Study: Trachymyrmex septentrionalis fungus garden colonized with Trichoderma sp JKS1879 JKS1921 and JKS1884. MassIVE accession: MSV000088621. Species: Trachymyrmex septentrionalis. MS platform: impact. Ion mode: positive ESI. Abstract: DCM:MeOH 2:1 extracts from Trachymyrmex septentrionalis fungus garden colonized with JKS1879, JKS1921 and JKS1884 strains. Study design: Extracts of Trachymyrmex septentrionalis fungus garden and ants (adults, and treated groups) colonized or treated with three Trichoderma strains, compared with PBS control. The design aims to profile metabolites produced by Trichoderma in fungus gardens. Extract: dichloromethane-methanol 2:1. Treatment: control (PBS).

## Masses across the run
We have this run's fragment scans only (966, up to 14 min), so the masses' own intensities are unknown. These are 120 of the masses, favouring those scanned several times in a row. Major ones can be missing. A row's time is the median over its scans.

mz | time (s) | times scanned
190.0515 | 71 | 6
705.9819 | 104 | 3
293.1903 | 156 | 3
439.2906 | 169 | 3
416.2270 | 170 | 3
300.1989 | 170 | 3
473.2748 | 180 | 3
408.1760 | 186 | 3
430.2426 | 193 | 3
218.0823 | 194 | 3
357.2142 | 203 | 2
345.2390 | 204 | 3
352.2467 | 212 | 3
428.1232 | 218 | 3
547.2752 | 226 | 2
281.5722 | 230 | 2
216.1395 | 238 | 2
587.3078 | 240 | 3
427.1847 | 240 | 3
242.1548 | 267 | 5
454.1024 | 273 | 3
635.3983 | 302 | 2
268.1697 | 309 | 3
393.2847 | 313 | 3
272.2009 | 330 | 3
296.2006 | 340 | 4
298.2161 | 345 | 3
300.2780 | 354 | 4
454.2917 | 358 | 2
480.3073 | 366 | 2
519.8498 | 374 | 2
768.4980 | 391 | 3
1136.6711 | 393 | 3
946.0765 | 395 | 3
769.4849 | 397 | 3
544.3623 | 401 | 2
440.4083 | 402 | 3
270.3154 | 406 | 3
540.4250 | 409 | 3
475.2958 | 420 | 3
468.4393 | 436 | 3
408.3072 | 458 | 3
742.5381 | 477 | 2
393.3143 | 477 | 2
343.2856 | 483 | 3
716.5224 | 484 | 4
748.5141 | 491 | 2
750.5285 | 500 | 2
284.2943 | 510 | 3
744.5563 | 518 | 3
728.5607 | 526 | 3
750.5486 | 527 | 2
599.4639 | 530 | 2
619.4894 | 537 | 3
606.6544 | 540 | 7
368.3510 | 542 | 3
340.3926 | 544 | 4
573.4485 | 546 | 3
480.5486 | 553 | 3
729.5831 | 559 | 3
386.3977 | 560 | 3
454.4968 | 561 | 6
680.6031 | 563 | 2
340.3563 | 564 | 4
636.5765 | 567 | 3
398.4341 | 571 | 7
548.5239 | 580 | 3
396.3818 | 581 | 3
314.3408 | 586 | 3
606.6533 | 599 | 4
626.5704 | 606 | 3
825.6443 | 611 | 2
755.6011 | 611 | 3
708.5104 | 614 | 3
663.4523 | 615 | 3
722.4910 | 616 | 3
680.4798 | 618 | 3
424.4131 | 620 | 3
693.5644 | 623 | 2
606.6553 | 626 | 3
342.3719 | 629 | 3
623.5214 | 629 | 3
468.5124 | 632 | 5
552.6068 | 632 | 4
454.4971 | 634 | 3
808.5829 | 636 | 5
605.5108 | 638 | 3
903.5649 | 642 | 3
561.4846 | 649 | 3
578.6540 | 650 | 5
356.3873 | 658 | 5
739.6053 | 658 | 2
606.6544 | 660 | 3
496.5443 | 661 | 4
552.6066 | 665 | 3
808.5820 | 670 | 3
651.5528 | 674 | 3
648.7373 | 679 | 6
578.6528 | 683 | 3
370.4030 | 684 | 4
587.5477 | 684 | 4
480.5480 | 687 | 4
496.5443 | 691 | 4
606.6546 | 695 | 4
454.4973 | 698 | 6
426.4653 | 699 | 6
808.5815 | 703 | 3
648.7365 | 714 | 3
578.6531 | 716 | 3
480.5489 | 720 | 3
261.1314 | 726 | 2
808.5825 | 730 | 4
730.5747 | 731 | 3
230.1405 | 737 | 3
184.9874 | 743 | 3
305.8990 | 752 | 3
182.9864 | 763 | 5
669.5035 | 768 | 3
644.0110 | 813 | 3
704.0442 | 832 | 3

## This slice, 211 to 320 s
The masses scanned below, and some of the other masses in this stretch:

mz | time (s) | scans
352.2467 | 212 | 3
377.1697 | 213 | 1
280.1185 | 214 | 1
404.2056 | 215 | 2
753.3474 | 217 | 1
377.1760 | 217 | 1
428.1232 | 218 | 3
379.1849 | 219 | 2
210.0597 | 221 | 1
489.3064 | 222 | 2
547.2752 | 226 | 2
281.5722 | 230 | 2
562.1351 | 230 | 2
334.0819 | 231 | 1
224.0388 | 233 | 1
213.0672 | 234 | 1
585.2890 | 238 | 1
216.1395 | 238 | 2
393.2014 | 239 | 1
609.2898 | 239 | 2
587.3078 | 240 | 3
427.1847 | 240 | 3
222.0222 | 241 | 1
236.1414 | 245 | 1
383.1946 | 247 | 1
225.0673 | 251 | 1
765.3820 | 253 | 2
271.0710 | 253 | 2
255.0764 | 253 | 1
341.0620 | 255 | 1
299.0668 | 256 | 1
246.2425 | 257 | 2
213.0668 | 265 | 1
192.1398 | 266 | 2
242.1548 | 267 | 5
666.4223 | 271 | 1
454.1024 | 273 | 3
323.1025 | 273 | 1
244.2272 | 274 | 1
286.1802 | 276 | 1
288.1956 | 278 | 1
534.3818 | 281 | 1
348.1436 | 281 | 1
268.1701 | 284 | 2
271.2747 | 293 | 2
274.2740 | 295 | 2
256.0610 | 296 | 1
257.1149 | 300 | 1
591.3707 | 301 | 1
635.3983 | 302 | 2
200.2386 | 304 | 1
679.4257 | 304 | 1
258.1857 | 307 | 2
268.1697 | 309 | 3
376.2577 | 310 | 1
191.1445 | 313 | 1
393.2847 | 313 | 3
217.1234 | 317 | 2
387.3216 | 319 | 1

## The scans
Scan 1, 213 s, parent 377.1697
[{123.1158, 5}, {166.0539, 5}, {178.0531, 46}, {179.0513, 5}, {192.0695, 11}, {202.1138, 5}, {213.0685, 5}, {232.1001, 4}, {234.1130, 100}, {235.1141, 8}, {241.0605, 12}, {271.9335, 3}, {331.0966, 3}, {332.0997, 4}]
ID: Ion C19H25N2O6+, likely [M+H]+ of C19H24N2O6; structure open. Confidence 0.80.
Structure candidates for C19H24N2O6 [M+H]+, most likely first: CC(C)CC(C(=O)N1CCCC1C(=O)O)N1Cc2c(O)cc(O)cc2C1=O (in silico) (0.18) | other (0.82)

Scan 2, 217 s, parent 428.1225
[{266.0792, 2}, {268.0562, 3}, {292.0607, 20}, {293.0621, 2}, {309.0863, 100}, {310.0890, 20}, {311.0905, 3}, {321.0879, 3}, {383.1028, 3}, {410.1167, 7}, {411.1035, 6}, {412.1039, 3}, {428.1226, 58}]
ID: Ion formula probably C24H18N3O5+. Confidence 0.65.

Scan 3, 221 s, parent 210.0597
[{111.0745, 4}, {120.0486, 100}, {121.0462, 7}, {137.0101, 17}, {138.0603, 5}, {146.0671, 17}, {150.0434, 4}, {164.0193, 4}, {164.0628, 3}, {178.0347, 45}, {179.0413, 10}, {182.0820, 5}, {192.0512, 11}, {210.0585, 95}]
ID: Neutral losses: H2O to 192.0512, CH4O to 178.0347.

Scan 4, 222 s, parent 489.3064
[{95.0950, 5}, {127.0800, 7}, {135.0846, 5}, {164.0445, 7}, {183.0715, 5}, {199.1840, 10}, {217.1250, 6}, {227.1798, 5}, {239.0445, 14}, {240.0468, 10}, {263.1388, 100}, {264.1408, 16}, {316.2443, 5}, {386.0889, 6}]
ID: Ion C26H41N4O5+, likely [M+H]+ of C26H40N4O5; structure open. Confidence 0.92. Likely class: Polypeptides. A better scan would help confirm this.
Structure candidates for C26H40N4O5 [M+H]+, most likely first: CCC(C)C(NC(=O)C(N)CC(C)C)C(=O)N1CCCC1C(=O)NC(Cc1ccccc1)C(=O)O (in silico) (0.05) | CCC(C)C(N)C(=O)NC(C(=O)N1CCCC1C(=O)NC(Cc1ccccc1)C(=O)O)C(C)CC (in silico) (0.04) | CC(C)CC(N)C(=O)NC(CC(C)C)C(=O)N1CCCC1C(=O)NC(Cc1ccccc1)C(=O)O (in silico) (0.03) | CCC(C)C(N)C(=O)NC(CC(C)C)C(=O)N1CCCC1C(=O)NC(Cc1ccccc1)C(=O)O (in silico) (0.03) | other (0.85)

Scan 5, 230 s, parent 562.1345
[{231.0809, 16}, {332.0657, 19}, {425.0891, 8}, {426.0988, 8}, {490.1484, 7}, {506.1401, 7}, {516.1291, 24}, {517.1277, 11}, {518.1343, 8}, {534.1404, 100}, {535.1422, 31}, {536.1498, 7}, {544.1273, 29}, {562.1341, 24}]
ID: Neutral losses: H2O to 544.1273, CO to 534.1404, CH2O2 to 516.1291.

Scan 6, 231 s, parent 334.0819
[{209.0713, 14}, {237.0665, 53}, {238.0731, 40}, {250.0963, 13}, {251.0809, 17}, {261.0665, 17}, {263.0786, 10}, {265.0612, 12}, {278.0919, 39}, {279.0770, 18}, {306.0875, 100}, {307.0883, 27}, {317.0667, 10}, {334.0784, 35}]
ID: Neutral losses: CO to 306.0875. Assigned product ions: 306.0875 C17H12N3O3+, 279.0770 C16H11N2O3+, 278.0919 C16H12N3O2+, 261.0665 C16H9N2O2+, 251.0809 C15H11N2O2+, 237.0665 C14H9N2O2+. Ion formula probably C18H12N3O4+. Confidence 0.55.

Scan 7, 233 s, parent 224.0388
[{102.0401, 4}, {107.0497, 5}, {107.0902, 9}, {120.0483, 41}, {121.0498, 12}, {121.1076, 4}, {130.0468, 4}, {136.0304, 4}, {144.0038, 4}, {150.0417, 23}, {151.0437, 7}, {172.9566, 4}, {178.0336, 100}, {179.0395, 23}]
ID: Neutral losses: CH2O2 to 178.0336. Tentatively Dihydroaeruginoic acid, O=C(O)C1CSC(c2ccccc2O)=N1 (C10H9NO3S, [M+H]+). Confidence 0.54. Likely class: Carboxylic acids and derivatives.
Structure candidates for C10H9NO3S [M+H]+, most likely first: Dihydroaeruginoic acid, O=C(O)C1CSC(c2ccccc2O)=N1 (0.54) | O=C(O)C1CSC(c2ccc(O)cc2)=N1 (0.04) | O=C(O)C1CN=C(c2ccc(O)cc2)S1 (0.04) | other (0.38)

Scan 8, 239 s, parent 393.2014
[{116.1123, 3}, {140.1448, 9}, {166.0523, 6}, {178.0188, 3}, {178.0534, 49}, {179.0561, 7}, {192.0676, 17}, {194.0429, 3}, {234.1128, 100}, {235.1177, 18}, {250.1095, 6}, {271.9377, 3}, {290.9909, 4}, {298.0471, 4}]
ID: Ion formula probably C20H29N2O6+. Confidence 0.66.

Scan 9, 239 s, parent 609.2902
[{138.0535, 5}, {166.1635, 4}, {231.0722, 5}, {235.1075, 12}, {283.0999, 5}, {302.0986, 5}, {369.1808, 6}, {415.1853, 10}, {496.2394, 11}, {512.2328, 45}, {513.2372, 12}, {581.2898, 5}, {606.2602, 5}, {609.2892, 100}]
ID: Fragments: 512.2328 C28H34NO8+, 496.2394 C28H34NO7+. Ion formula probably C30H42N4NaO8+. Confidence 0.53.

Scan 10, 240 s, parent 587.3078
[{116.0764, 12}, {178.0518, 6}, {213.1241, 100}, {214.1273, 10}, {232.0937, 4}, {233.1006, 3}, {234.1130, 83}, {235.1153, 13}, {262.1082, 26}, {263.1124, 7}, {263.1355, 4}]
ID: Composition C30H43N4O8+; not identified further. Another ion of the same compound would help confirm this. Confidence 0.93.

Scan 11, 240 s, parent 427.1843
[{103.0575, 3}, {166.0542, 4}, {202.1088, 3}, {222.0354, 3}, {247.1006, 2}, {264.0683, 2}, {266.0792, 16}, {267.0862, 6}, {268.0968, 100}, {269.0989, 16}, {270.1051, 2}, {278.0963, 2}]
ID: Assigned ions: 268.0968 C16H14NO3+, 267.0862 C13H15O6+. Ion formula probably C23H27N2O6+. Confidence 0.68.

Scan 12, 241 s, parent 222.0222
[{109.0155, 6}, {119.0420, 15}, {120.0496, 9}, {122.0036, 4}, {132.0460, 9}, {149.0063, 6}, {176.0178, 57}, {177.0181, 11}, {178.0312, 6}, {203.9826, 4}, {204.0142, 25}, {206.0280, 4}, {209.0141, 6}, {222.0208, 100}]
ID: Neutral losses: H2O to 204.0142, CH2O2 to 176.0178. Formula candidates: C10H8NO3S+, score 0.89. If right, neutral C10H7NO3S, [M+H]+. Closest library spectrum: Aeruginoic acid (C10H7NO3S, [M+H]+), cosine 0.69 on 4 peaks; too weak to name it.

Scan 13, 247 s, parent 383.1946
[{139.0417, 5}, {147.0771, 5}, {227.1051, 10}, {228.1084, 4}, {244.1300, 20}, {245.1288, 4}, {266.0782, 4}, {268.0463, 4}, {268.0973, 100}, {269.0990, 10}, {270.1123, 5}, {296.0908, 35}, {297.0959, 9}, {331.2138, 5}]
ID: Ion C22H27N2O4+, likely [M+H]+ of C22H26N2O4; structure open. A better scan would help confirm this. Confidence 0.77.

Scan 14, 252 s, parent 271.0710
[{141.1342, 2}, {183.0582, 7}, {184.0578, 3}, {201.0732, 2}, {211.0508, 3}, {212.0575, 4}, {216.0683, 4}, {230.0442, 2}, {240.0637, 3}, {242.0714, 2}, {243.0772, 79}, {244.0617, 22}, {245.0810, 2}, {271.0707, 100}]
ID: Neutral losses: HCN to 244.0617, CO to 243.0772. Ion C14H11N2O4+, likely [M+H]+ of C14H10N2O4; structure open. Confidence 0.75.
Structure candidates for C14H10N2O4 [M+H]+, most likely first: methyl 8-amino-7-oxophenoxazine-2-carboxylate, COC(=O)c1ccc2oc3cc(=O)c(N)cc-3nc2c1 (0.40) | O=CNc1cc2nc3cc(CO)ccc3oc-2cc1=O (in silico) (0.04) | other (0.56)

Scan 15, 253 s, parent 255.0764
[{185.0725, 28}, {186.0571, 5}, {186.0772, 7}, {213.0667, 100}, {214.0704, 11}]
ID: Neutral losses: C2H2O to 213.0667. Peaks explained: 213.0667 C12H9N2O2+, 186.0571 C11H8NO2+, 185.0725 C11H9N2O+. Tentatively N-Acetylquestiomycin A, CC(=O)Nc1cc2nc3ccccc3oc-2cc1=O (C14H10N2O3, [M+H]+). Confidence 0.51. Likely class: Benzoxazines.
Structure candidates for C14H10N2O3 [M+H]+, most likely first: N-Acetylquestiomycin A, CC(=O)Nc1cc2nc3ccccc3oc-2cc1=O (0.51) | other (0.49)

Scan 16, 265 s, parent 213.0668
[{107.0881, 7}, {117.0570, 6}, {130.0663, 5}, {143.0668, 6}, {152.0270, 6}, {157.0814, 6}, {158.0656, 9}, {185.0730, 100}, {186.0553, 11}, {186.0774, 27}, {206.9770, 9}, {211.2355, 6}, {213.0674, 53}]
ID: Composition C12H14KO+; not identified further. Another ion of the same compound would help confirm this. Confidence 0.90.

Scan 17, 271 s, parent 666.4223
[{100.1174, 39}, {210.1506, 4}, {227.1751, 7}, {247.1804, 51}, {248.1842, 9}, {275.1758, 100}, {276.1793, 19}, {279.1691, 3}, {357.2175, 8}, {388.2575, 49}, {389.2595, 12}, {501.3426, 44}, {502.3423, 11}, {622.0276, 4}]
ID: Ion C37H56N5O6+, likely [M+H]+ of C37H55N5O6; structure open. Confidence 0.81. Likely class: Carboxylic acids and derivatives.

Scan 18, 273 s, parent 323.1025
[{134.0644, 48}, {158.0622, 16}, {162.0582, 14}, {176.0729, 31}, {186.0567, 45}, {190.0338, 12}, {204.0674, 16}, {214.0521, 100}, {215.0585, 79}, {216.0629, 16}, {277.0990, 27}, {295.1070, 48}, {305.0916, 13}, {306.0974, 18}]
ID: Neutral losses: CH2O2 to 277.0990. Fragments: 295.1070 C17H15N2O3+, 277.0990 C17H13N2O2+, 214.0521 C12H8NO3+, 204.0674 C11H10NO3+, 186.0567 C11H8NO2+, 176.0729 C10H10NO2+. Ion C18H15N2O4+, likely [M+H]+ of C18H14N2O4; structure open. Confidence 0.78.

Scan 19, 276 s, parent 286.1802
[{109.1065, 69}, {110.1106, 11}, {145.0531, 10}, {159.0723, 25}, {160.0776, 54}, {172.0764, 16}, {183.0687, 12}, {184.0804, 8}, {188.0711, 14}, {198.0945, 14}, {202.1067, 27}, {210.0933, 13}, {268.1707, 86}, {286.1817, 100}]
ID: Neutral losses: H2O to 268.1707. Ion C18H24NO2+, likely [M+H]+ of C18H23NO2; structure open. Confidence 0.81.

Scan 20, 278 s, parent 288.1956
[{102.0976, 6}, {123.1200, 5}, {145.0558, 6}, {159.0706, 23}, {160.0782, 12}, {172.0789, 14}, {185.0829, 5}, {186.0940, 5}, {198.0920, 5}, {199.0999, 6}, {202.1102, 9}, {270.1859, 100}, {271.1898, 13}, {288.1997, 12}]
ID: Neutral losses: H2O to 270.1859. Formula candidates: C18H26NO2+, score 0.60. If right, neutral C18H25NO2, [M+H]+.

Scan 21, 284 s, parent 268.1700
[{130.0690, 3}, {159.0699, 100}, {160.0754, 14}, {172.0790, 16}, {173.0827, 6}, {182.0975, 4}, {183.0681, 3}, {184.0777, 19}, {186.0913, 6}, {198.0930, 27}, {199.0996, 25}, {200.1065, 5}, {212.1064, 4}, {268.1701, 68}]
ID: Ion C18H22NO+, likely [M+H]+ of C18H21NO; structure open. Confidence 0.94.

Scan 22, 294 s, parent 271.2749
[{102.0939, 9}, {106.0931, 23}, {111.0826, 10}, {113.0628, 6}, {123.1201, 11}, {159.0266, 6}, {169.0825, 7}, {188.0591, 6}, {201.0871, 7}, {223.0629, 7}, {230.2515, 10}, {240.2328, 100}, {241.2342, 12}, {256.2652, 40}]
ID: Neutral losses: CH5N to 240.2328. Ion C16H35N2O+, likely [M+H]+ of C16H34N2O; structure open. A better scan would help confirm this. Confidence 0.87.

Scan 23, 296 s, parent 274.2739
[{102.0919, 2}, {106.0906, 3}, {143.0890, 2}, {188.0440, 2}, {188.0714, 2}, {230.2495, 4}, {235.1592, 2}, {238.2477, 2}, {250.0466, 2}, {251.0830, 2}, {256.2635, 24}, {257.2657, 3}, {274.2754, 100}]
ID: Neutral losses: H2O to 256.2635. Composition C16H36NO2+; not identified further. A better scan would help confirm this. Confidence 0.94.
Structure candidates, most likely first: Palmitic acid, CCCCCCCCCCCCCCCC(=O)O as [M+NH4]+ (0.27) | Lauryldiethanolamine, CCCCCCCCCCCCN(CCO)CCO as [M+H]+ (0.04) | other (0.69)

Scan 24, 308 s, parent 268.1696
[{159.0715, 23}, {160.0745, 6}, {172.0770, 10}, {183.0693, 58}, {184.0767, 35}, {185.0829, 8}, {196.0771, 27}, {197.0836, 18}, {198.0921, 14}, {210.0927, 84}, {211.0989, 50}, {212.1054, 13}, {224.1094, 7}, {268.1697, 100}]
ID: Fragments: 210.0927 C14H12NO+, 196.0771 C13H10NO+, 184.0767 C12H10NO+. C18H22NO+ fits the precursor's mass; [M+H]+ of C18H21NO. Structure not assigned.

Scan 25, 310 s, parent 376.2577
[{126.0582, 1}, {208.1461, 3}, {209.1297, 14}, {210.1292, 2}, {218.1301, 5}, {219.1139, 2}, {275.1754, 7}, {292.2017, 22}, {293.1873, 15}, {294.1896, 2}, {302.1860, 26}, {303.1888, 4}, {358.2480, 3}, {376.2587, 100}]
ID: Neutral losses: H2O to 358.2480. Likely CC(C)(C)C(=O)Nc1cc(NC(=O)C(C)(C)C)cc(NC(=O)C(C)(C)C)c1 (C21H33N3O3, [M+H]+). Confidence 0.71. Likely class: Benzene and substituted derivatives.
Structure candidates for C21H33N3O3 [M+H]+, most likely first: CC(C)(C)C(=O)Nc1cc(NC(=O)C(C)(C)C)cc(NC(=O)C(C)(C)C)c1 (0.71) | other (0.29)

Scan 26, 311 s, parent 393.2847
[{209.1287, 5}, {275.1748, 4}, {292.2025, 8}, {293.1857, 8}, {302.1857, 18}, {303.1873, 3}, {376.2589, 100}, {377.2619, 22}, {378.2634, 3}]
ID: Comes out with scan 25, and the two masses fit one molecule, C21H33N3O3, as [M+H]+ there and [M+NH4]+ here. Neutral losses: NH3 to 376.2589. Fragment formulas: 376.2589 C21H34N3O3+, 293.1857 C16H25N2O3+, 292.2025 C16H26N3O2+, 275.1748 C16H23N2O2+, 209.1287 C11H17N2O2+. Tentatively CC(C)(C)C(=O)Nc1cc(NC(=O)C(C)(C)C)cc(NC(=O)C(C)(C)C)c1 (C21H33N3O3, [M+NH4]+). Confidence 0.67. Likely class: Benzene and substituted derivatives.
Structure candidates for C21H33N3O3 [M+NH4]+, most likely first: CC(C)(C)C(=O)Nc1cc(NC(=O)C(C)(C)C)cc(NC(=O)C(C)(C)C)c1 (0.67) | N-[3,5-bis(2-methylbutanoylamino)phenyl]-2-methylbutanamide, CCC(C)C(=O)Nc1cc(NC(=O)C(C)CC)cc(NC(=O)C(C)CC)c1 (0.05) | other (0.28)

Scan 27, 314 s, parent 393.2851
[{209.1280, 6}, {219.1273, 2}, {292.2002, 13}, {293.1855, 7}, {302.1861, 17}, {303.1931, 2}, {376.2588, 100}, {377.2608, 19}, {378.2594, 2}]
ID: Elutes with scan 25, and the two masses fit one molecule, C21H33N3O3, as [M+H]+ there and [M+NH4]+ here. Neutral losses: NH3 to 376.2588. Tentatively CC(C)(C)C(=O)Nc1cc(NC(=O)C(C)(C)C)cc(NC(=O)C(C)(C)C)c1 (C21H33N3O3, [M+NH4]+). Confidence 0.67. Likely class: Benzene and substituted derivatives.
Structure candidates for C21H33N3O3 [M+NH4]+, most likely first: CC(C)(C)C(=O)Nc1cc(NC(=O)C(C)(C)C)cc(NC(=O)C(C)(C)C)c1 (0.67) | N-[3,5-bis(2-methylbutanoylamino)phenyl]-2-methylbutanamide, CCC(C)C(=O)Nc1cc(NC(=O)C(C)CC)cc(NC(=O)C(C)CC)c1 (0.05) | other (0.28)

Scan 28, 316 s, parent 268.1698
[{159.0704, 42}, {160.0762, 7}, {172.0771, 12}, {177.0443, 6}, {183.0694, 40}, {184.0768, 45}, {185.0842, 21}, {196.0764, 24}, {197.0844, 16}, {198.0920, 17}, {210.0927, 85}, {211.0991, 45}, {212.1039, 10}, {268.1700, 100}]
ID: Formula candidates: C18H22NO+, score 0.88. If right, neutral C18H21NO, [M+H]+. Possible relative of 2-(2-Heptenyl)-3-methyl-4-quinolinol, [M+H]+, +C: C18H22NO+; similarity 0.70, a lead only.

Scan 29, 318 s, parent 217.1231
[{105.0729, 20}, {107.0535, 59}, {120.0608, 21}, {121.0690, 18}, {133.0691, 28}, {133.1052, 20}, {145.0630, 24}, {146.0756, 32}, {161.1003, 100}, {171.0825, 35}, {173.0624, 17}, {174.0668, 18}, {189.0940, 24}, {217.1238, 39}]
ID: Neutral losses: C2H4 to 189.0940, C2H6O to 171.0825. Ion formula probably C14H17O2+. A better scan would help confirm this. Much of the strong signal is not assigned to this ion.

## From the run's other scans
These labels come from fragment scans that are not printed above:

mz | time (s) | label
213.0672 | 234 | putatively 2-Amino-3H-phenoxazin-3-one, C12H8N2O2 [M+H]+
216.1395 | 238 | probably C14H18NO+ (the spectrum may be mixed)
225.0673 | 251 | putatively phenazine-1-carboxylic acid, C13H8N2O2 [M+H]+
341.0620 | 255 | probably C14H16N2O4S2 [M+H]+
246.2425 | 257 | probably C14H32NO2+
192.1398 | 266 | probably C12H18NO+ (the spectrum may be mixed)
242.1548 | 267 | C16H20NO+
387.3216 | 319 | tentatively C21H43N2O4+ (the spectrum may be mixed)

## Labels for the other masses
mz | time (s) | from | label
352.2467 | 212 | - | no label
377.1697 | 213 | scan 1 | probably C19H24N2O6 [M+H]+
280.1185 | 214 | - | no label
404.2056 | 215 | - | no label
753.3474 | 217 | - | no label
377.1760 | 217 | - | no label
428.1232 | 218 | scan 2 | tentatively C24H18N3O5+
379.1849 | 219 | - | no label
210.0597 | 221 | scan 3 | no label
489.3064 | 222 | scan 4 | probably C26H40N4O5 [M+H]+
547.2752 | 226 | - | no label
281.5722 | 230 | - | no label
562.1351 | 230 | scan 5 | no label
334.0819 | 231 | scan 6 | tentatively C18H12N3O4+
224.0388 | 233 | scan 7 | tentatively Dihydroaeruginoic acid, C10H9NO3S [M+H]+
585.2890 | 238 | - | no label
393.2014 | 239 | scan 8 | tentatively C20H29N2O6+
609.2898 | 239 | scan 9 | tentatively C30H42N4NaO8+
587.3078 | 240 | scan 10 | probably C30H43N4O8+
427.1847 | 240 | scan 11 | tentatively C23H27N2O6+
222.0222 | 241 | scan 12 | no label
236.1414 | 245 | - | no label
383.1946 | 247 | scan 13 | probably C22H26N2O4 [M+H]+
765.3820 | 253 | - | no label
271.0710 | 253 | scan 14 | probably C14H10N2O4 [M+H]+
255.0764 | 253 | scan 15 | tentatively N-Acetylquestiomycin A, C14H10N2O3 [M+H]+
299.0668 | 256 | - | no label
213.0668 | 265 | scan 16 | probably C12H14KO+
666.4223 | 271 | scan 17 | probably C37H55N5O6 [M+H]+
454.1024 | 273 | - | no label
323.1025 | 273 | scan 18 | probably C18H14N2O4 [M+H]+
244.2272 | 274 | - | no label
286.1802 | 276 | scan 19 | probably C18H23NO2 [M+H]+
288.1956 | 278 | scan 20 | no label
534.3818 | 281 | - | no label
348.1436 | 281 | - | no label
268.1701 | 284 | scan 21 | probably C18H21NO [M+H]+
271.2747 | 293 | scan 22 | probably C16H34N2O [M+H]+
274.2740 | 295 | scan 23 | probably C16H36NO2+
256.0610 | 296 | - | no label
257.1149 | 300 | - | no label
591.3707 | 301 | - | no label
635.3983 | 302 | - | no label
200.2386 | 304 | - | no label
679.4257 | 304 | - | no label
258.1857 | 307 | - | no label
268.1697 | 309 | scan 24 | probably C18H21NO [M+H]+
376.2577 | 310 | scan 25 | likely CC(C)(C)C(=O)Nc1cc(NC(=O)C(C)(C)C)cc(NC(=O)C(C)(C)C)c1, C21H33N3O3 [M+H]+, usually a lab contaminant
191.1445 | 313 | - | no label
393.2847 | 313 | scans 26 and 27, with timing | probably [M+NH4]+ of the molecule that gives 376.2577 (C21H33N3O3), usually a lab contaminant
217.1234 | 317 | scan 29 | tentatively C14H17O2+ (the spectrum may be mixed)

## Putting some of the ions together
- At 310 s, 2 masses probably come from one molecule, likely CC(C)(C)C(=O)Nc1cc(NC(=O)C(C)(C)C)cc(NC(=O)C(C)(C)C)c1 (C21H33N3O3), usually a lab contaminant: 376.2577 [M+H]+ and 393.2847 [M+NH4]+.